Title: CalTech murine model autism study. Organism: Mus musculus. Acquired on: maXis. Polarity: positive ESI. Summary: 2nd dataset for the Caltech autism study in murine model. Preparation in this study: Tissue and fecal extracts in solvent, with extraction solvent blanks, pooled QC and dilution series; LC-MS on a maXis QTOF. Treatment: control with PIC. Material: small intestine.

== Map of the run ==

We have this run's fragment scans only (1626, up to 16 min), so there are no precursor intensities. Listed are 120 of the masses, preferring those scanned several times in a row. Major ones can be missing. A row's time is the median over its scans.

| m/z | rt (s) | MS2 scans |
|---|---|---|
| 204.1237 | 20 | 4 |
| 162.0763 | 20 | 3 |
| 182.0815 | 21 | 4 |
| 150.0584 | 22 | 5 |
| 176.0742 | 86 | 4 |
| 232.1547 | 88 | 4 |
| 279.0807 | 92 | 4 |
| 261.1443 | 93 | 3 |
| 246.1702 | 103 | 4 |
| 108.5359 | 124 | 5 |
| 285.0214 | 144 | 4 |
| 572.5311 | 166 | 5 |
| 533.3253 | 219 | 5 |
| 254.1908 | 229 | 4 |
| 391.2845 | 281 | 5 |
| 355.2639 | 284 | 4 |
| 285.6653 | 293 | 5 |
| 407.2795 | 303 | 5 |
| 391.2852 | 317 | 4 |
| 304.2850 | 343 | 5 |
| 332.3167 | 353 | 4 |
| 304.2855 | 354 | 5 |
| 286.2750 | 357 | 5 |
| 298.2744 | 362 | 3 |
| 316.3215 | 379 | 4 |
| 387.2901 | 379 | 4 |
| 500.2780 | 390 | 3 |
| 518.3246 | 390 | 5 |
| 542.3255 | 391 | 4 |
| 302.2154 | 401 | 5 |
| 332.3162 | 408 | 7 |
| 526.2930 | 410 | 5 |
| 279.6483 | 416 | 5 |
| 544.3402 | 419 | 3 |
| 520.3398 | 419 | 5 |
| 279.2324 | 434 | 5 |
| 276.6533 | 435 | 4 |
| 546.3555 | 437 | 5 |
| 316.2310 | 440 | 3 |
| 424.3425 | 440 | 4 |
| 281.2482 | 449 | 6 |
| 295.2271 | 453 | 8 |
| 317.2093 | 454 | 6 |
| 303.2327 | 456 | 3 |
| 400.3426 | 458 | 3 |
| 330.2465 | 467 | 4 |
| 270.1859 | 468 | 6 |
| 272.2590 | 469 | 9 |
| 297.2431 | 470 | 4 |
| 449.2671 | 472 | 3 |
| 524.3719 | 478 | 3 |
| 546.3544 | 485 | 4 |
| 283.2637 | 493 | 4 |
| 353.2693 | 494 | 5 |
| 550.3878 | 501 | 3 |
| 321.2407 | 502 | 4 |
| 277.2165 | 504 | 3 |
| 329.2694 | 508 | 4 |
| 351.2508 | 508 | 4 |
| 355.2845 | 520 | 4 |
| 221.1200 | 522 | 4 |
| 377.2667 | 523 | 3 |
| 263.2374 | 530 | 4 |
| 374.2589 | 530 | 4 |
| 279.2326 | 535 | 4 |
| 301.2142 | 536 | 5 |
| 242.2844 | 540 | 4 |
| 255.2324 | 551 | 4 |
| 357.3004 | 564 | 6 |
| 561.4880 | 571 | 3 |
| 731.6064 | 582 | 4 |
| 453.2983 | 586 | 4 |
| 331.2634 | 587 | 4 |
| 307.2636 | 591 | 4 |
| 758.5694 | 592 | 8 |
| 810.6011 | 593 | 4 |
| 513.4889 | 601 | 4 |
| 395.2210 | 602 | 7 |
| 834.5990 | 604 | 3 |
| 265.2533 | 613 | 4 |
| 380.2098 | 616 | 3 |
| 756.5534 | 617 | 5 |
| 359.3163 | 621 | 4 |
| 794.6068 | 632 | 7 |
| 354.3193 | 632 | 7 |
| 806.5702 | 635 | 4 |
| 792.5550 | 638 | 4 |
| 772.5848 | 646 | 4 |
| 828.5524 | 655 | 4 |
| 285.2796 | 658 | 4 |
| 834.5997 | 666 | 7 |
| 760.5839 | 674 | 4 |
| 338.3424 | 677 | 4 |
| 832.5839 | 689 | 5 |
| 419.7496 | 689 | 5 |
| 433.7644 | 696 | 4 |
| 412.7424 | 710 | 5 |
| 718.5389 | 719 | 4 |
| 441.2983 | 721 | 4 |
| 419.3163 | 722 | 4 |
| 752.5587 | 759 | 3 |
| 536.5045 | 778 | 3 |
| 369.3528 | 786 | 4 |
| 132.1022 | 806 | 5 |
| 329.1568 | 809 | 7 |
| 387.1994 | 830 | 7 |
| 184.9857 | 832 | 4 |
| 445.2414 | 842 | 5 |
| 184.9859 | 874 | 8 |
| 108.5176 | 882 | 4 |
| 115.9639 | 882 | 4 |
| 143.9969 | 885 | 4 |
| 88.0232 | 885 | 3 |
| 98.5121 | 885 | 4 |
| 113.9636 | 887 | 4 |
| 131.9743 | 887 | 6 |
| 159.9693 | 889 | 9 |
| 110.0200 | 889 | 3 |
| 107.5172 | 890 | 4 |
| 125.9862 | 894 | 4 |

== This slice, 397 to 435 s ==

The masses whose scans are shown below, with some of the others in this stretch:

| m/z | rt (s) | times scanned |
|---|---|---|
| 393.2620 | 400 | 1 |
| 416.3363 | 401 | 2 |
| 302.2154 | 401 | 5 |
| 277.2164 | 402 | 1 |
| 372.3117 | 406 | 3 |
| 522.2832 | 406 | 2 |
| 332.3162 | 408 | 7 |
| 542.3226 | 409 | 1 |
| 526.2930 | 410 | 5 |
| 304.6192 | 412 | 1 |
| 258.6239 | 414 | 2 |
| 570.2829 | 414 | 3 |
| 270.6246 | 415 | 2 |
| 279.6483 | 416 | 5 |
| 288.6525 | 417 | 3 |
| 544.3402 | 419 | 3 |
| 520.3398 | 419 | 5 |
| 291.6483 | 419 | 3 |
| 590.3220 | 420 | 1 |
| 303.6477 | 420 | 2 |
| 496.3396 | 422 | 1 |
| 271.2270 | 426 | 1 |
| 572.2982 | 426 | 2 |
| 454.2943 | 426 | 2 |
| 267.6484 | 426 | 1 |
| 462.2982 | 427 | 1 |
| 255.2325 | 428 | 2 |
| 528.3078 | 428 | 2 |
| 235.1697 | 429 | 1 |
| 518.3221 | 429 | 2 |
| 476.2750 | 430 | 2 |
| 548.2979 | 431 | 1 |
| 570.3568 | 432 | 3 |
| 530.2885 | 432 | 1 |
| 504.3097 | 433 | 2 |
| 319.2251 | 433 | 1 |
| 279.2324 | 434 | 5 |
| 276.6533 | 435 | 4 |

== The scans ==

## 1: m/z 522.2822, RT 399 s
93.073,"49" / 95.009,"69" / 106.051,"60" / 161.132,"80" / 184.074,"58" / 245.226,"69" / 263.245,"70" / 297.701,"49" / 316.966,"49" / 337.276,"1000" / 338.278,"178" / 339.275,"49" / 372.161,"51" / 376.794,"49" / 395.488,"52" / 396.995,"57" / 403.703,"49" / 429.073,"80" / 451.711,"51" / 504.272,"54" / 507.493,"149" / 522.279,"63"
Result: Best ion formula, uncertain: C24H45NO9P+.

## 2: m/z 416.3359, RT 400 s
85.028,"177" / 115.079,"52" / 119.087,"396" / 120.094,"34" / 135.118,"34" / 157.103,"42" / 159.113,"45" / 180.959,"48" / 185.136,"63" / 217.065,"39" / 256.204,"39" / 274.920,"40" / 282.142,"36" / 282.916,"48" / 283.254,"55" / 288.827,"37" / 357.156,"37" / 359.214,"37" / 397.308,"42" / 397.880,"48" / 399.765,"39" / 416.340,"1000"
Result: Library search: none. No confident formula. Fragments with one fitting formula: 159.113 C7H15N2O2+, 85.028 C4H5O2+.

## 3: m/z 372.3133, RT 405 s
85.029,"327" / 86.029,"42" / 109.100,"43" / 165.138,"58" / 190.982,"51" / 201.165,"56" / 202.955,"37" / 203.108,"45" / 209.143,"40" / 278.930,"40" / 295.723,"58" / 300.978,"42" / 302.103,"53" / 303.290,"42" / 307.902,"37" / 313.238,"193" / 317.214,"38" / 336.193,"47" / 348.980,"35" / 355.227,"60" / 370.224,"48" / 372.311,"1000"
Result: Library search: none. No confident formula. Losses from the precursor: C3H9N to 313.238. Fragments with one fitting formula: 165.138 C10H17N2+.

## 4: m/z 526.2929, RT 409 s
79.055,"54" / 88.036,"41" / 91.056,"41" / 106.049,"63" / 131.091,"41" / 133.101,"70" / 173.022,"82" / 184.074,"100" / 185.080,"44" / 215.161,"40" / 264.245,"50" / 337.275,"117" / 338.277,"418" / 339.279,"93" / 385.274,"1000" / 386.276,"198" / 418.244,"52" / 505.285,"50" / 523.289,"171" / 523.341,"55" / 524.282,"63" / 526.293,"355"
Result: Ion formula C27H45NO7P+; adduct and structure open. Confidence 1.00.
Peak formulas, by exact mass:
  79.055 C6H7+
  106.049 C3H8NO3+
  133.101 C10H13+
  173.022 C3H10O6P+
  184.074 C5H15NO4P+
  337.275 C21H37O3+ (loss of C6H8NO4P)
  385.274 C25H37O3+ (loss of C2H8NO4P)
  526.293 precursor

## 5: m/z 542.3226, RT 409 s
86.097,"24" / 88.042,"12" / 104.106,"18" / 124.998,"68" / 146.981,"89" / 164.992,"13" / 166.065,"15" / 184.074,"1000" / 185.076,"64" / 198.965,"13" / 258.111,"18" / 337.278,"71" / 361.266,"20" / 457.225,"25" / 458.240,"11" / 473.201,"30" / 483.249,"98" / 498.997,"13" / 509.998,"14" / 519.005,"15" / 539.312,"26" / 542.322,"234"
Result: Best ion formula, uncertain: C26H50NNaO7P+. Confidence 0.87.
Peak formulas, by exact mass:
  146.981 C2H5NaO4P+
  483.249 C23H41NaO7P+ (loss of C3H9N)
  542.322 precursor

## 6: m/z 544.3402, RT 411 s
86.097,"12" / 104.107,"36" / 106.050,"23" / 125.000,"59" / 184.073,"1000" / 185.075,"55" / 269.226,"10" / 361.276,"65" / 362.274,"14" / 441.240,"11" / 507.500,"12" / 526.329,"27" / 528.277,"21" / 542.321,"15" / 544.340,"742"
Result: Lipid: LPC 20:4 (C28H50NO7P, [M+H]+).
Peak formulas, by exact mass:
  125.000 C2H6O4P+
  184.073 C5H15NO4P+
  544.340 precursor

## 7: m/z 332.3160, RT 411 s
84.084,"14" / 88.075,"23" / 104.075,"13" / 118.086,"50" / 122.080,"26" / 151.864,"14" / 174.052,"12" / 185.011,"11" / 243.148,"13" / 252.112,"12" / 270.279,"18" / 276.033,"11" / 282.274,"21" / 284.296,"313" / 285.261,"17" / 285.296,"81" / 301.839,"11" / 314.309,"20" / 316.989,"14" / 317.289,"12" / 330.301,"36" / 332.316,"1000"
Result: Best ion formula, uncertain: C19H42NO3+. A better scan would help confirm this.

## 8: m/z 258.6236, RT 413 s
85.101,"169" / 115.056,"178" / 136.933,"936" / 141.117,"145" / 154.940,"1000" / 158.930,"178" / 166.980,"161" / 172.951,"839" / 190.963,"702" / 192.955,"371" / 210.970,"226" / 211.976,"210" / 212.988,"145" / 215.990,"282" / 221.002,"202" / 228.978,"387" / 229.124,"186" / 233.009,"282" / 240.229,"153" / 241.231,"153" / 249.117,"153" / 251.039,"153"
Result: Reads as inorganic or metal-containing ion. Confidence 0.80.

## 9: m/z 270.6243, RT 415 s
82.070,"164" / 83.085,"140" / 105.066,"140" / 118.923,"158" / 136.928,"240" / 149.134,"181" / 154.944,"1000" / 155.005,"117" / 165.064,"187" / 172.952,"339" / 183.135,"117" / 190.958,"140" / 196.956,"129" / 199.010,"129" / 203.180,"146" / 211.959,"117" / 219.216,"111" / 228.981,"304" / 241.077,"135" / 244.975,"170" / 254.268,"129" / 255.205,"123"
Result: Reads as inorganic or metal-containing ion. A better scan would help confirm this. Confidence 0.78.

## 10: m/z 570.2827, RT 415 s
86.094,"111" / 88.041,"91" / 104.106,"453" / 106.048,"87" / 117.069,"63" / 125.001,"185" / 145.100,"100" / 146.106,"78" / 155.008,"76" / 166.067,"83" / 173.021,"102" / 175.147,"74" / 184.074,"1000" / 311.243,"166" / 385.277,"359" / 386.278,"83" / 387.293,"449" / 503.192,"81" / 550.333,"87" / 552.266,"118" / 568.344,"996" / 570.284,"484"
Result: Ion formula C28H45NO9P+; adduct and structure open. A better scan would help confirm this.

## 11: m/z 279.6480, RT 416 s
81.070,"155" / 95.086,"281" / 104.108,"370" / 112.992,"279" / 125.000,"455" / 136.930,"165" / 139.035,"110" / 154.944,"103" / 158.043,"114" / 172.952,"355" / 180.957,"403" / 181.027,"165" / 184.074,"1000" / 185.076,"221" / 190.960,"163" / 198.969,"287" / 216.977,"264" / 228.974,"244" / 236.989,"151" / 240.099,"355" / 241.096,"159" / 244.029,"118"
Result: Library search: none. No confident formula.

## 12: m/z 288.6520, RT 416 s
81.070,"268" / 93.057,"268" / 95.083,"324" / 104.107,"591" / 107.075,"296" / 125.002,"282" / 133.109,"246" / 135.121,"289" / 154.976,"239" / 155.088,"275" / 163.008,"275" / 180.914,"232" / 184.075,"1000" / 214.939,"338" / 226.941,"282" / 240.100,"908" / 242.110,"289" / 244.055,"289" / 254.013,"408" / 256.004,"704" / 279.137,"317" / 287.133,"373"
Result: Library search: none. No confident formula. Fragments with one fitting formula: 81.070 C6H9+.

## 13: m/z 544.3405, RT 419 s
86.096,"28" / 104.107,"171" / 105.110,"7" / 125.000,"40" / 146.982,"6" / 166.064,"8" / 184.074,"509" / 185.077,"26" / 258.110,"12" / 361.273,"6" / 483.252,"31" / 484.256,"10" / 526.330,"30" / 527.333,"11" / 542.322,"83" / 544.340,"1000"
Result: LPC 20:4, C28H50NO7P, [M+H]+; lysophosphatidylcholine by its class-specific fragments.
Peak formulas, by exact mass:
  86.096 C5H12N+
  104.107 C5H14NO+
  125.000 C2H6O4P+
  184.074 C5H15NO4P+
  526.330 C28H49NO6P+ (loss of H2O)
  544.340 precursor

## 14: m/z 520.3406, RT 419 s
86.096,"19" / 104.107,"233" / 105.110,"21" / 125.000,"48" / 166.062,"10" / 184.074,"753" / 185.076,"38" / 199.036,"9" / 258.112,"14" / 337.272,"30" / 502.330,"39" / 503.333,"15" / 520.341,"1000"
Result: lysophosphatidylcholine; LPC 18:2; C26H50NO7P; [M+H]+.
Peak formulas, by exact mass:
  104.107 C5H14NO+
  125.000 C2H6O4P+
  184.074 C5H15NO4P+
  502.330 C26H49NO6P+ (loss of H2O)
  520.341 precursor

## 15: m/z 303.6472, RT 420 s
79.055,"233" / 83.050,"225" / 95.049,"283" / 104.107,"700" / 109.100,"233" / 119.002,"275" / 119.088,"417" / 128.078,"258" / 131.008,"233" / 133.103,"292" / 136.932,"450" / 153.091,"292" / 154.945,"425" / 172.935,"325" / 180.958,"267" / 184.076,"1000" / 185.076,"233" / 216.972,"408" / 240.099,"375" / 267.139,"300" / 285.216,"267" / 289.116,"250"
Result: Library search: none. No confident formula. Fragments with one fitting formula: 95.049 C6H7O+, 79.055 C6H7+.

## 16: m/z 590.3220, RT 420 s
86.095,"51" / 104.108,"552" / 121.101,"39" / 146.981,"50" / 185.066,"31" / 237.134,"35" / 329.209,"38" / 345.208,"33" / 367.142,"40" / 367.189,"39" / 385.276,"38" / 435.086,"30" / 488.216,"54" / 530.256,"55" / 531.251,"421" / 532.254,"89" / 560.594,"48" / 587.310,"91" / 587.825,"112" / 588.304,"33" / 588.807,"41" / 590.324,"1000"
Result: Likely the lipid LPC 22:6 (C30H50NO7P, [M+Na]+).

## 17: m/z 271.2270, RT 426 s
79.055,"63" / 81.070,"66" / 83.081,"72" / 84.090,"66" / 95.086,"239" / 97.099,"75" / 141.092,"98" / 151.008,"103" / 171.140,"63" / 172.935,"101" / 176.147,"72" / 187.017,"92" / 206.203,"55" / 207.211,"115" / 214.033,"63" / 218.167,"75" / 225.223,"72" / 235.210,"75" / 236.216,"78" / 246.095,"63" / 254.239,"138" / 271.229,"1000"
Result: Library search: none. No confident formula. Losses from the precursor: CH2O2 + H2O to 207.211. Fragments with one fitting formula: 95.086 C7H11+, 81.070 C6H9+.

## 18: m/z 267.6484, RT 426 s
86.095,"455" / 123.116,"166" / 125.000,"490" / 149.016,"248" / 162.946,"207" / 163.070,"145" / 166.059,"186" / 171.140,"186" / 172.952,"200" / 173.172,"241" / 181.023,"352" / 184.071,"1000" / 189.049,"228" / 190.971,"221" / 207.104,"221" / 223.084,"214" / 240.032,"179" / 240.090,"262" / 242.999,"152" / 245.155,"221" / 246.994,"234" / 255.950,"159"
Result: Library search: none. No confident formula.

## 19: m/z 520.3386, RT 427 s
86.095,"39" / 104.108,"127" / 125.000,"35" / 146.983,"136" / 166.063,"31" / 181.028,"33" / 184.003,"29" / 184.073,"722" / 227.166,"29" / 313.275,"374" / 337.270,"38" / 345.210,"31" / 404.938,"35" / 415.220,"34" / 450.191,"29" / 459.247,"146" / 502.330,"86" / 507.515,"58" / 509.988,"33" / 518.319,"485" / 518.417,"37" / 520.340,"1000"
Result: Ion formula C26H51NO7P+; adduct and structure open. A better scan would help confirm this.

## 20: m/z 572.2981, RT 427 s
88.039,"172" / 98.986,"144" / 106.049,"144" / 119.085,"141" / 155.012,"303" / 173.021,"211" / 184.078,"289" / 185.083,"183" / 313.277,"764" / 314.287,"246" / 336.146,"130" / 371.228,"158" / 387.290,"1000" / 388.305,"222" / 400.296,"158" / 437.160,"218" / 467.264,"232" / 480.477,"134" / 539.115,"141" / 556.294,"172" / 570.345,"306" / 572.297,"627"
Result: Tentatively the lipid LPS 22:5 (C28H46NO9P, [M+H]+). A better scan would help confirm this. Confidence 0.64.
Peak formulas, by exact mass:
  88.039 C3H6NO2+
  106.049 C3H8NO3+
  119.085 C9H11+
  173.021 C3H10O6P+
  185.083 C12H11NO+•
  313.277 C22H35N+•
  387.290 C25H39O3+ (loss of C3H8NO6P)
  388.305 C21H42NO5+ (loss of C7H5O4P)
  400.296 C22H43NO3P+ (loss of C6H4O6)
  572.297 precursor

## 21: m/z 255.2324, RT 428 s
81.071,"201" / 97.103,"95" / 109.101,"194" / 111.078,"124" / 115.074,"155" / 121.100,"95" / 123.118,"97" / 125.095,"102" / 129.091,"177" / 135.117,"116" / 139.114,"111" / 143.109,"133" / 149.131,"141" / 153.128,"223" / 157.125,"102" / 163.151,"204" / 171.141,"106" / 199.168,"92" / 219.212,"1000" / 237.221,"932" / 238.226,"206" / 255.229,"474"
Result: Ion formula C16H31O2+; adduct and structure open. A better scan would help confirm this.

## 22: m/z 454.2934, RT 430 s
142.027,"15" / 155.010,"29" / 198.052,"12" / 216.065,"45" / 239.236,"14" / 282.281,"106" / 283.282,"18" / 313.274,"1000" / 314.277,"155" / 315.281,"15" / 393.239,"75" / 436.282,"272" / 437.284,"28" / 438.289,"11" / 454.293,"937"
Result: Level 3: LPE 16:0 | C21H44NO7P | [M+H]+.
Peak formulas, by exact mass:
  313.274 C19H37O3+ (loss of C2H8NO4P)
  393.239 C19H38O6P+ (loss of C2H7NO)
  436.282 C21H43NO6P+ (loss of H2O)
  454.293 precursor

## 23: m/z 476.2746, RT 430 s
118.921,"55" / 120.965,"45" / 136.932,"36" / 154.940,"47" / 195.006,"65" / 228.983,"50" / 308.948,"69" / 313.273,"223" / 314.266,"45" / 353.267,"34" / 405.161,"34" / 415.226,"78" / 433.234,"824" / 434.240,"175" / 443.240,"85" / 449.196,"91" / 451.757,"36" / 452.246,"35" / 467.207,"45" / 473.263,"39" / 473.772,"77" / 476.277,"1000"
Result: Comes out with scan 22, and the two masses fit one molecule, C21H44NO7P, as [M+H]+ there and [M+Na]+ here. So this ion is probably C21H44NNaO7P+.

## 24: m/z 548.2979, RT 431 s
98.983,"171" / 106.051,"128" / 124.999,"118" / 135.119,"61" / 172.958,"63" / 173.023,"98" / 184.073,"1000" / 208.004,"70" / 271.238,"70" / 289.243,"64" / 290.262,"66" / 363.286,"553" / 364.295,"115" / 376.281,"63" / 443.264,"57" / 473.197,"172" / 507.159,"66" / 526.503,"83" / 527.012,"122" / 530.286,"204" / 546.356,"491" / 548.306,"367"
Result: Likely the lipid LPS 20:3 (C26H46NO9P, [M+H]+).

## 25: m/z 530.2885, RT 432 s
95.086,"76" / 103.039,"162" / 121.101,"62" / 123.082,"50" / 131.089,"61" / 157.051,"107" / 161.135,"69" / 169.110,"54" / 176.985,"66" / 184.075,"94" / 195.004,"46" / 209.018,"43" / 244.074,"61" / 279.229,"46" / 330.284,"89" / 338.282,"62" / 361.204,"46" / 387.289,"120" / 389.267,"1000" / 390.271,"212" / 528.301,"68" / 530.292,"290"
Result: Best ion formula, uncertain: C26H45NO8P+.

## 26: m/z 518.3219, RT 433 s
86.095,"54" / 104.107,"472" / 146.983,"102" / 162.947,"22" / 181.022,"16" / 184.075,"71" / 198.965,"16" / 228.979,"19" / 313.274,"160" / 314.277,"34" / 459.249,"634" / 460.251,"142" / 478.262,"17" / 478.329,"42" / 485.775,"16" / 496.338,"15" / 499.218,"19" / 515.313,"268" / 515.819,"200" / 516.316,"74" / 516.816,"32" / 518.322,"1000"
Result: Likely the lipid LPC 16:0 (C24H50NO7P, [M+Na]+). Confidence 0.89.
Peak formulas, by exact mass:
  86.095 C5H12N+
  104.107 C5H14NO+
  146.983 C2H5NaO4P+
  184.075 C12H10NO+
  313.274 C19H37O3+
  459.249 C21H41NaO7P+ (loss of C3H9N)
  478.329 C24H49NO6P+ (loss of HNaO)
  518.322 precursor

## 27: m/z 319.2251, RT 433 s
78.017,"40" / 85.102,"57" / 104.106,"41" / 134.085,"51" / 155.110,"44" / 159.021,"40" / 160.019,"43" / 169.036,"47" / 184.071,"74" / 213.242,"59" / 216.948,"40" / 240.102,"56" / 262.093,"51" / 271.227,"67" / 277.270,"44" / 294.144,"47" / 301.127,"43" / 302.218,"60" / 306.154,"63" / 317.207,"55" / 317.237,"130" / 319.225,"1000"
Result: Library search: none. No confident formula. Fragments with one fitting formula: 85.102 C6H13+.

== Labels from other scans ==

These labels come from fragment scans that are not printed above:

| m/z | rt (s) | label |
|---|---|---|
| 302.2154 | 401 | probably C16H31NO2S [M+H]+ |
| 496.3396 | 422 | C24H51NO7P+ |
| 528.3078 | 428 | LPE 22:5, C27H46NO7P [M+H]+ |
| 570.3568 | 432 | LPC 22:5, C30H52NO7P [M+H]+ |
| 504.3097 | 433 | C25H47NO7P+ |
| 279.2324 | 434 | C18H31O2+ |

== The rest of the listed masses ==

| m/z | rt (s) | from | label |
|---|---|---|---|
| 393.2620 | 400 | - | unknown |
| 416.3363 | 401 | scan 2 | unknown |
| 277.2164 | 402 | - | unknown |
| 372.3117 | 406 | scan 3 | unknown |
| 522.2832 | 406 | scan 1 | tentatively C24H45NO9P+ |
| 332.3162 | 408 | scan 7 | tentatively C19H42NO3+ |
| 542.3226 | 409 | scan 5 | tentatively C26H50NNaO7P+ |
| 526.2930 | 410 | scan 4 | C27H45NO7P+ |
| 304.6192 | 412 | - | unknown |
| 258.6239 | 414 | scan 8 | probably an inorganic or metal-containing ion |
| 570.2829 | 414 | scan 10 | probably C28H45NO9P+ |
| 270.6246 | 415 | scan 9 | probably an inorganic or metal-containing ion |
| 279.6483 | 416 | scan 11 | unknown |
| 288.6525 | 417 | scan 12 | unknown |
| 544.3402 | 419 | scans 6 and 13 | LPC 20:4, C28H50NO7P [M+H]+ |
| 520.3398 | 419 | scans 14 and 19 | LPC 18:2, C26H50NO7P [M+H]+ |
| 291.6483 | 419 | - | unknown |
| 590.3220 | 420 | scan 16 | likely LPC 22:6, C30H50NO7P [M+Na]+ |
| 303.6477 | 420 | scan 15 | unknown |
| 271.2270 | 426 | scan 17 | unknown |
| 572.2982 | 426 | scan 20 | tentatively LPS 22:5, C28H46NO9P [M+H]+ |
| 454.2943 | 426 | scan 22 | LPE 16:0, C21H44NO7P [M+H]+ |
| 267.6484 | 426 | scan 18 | unknown |
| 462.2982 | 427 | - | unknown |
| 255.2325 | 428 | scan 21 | probably C16H31O2+ |
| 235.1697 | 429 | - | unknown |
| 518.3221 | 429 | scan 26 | likely LPC 16:0, C24H50NO7P [M+Na]+ |
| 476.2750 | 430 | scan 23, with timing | probably [M+Na]+ of the molecule that gives 454.2943 (LPE 16:0) |
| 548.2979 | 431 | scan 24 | likely LPS 20:3, C26H46NO9P [M+H]+ |
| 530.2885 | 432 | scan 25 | tentatively C26H45NO8P+ |
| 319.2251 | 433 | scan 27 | unknown |
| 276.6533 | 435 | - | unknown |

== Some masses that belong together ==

- At 426 s, 2 masses probably come from one molecule, LPE 16:0 (C21H44NO7P): 454.2943 [M+H]+ and 476.2750 [M+Na]+.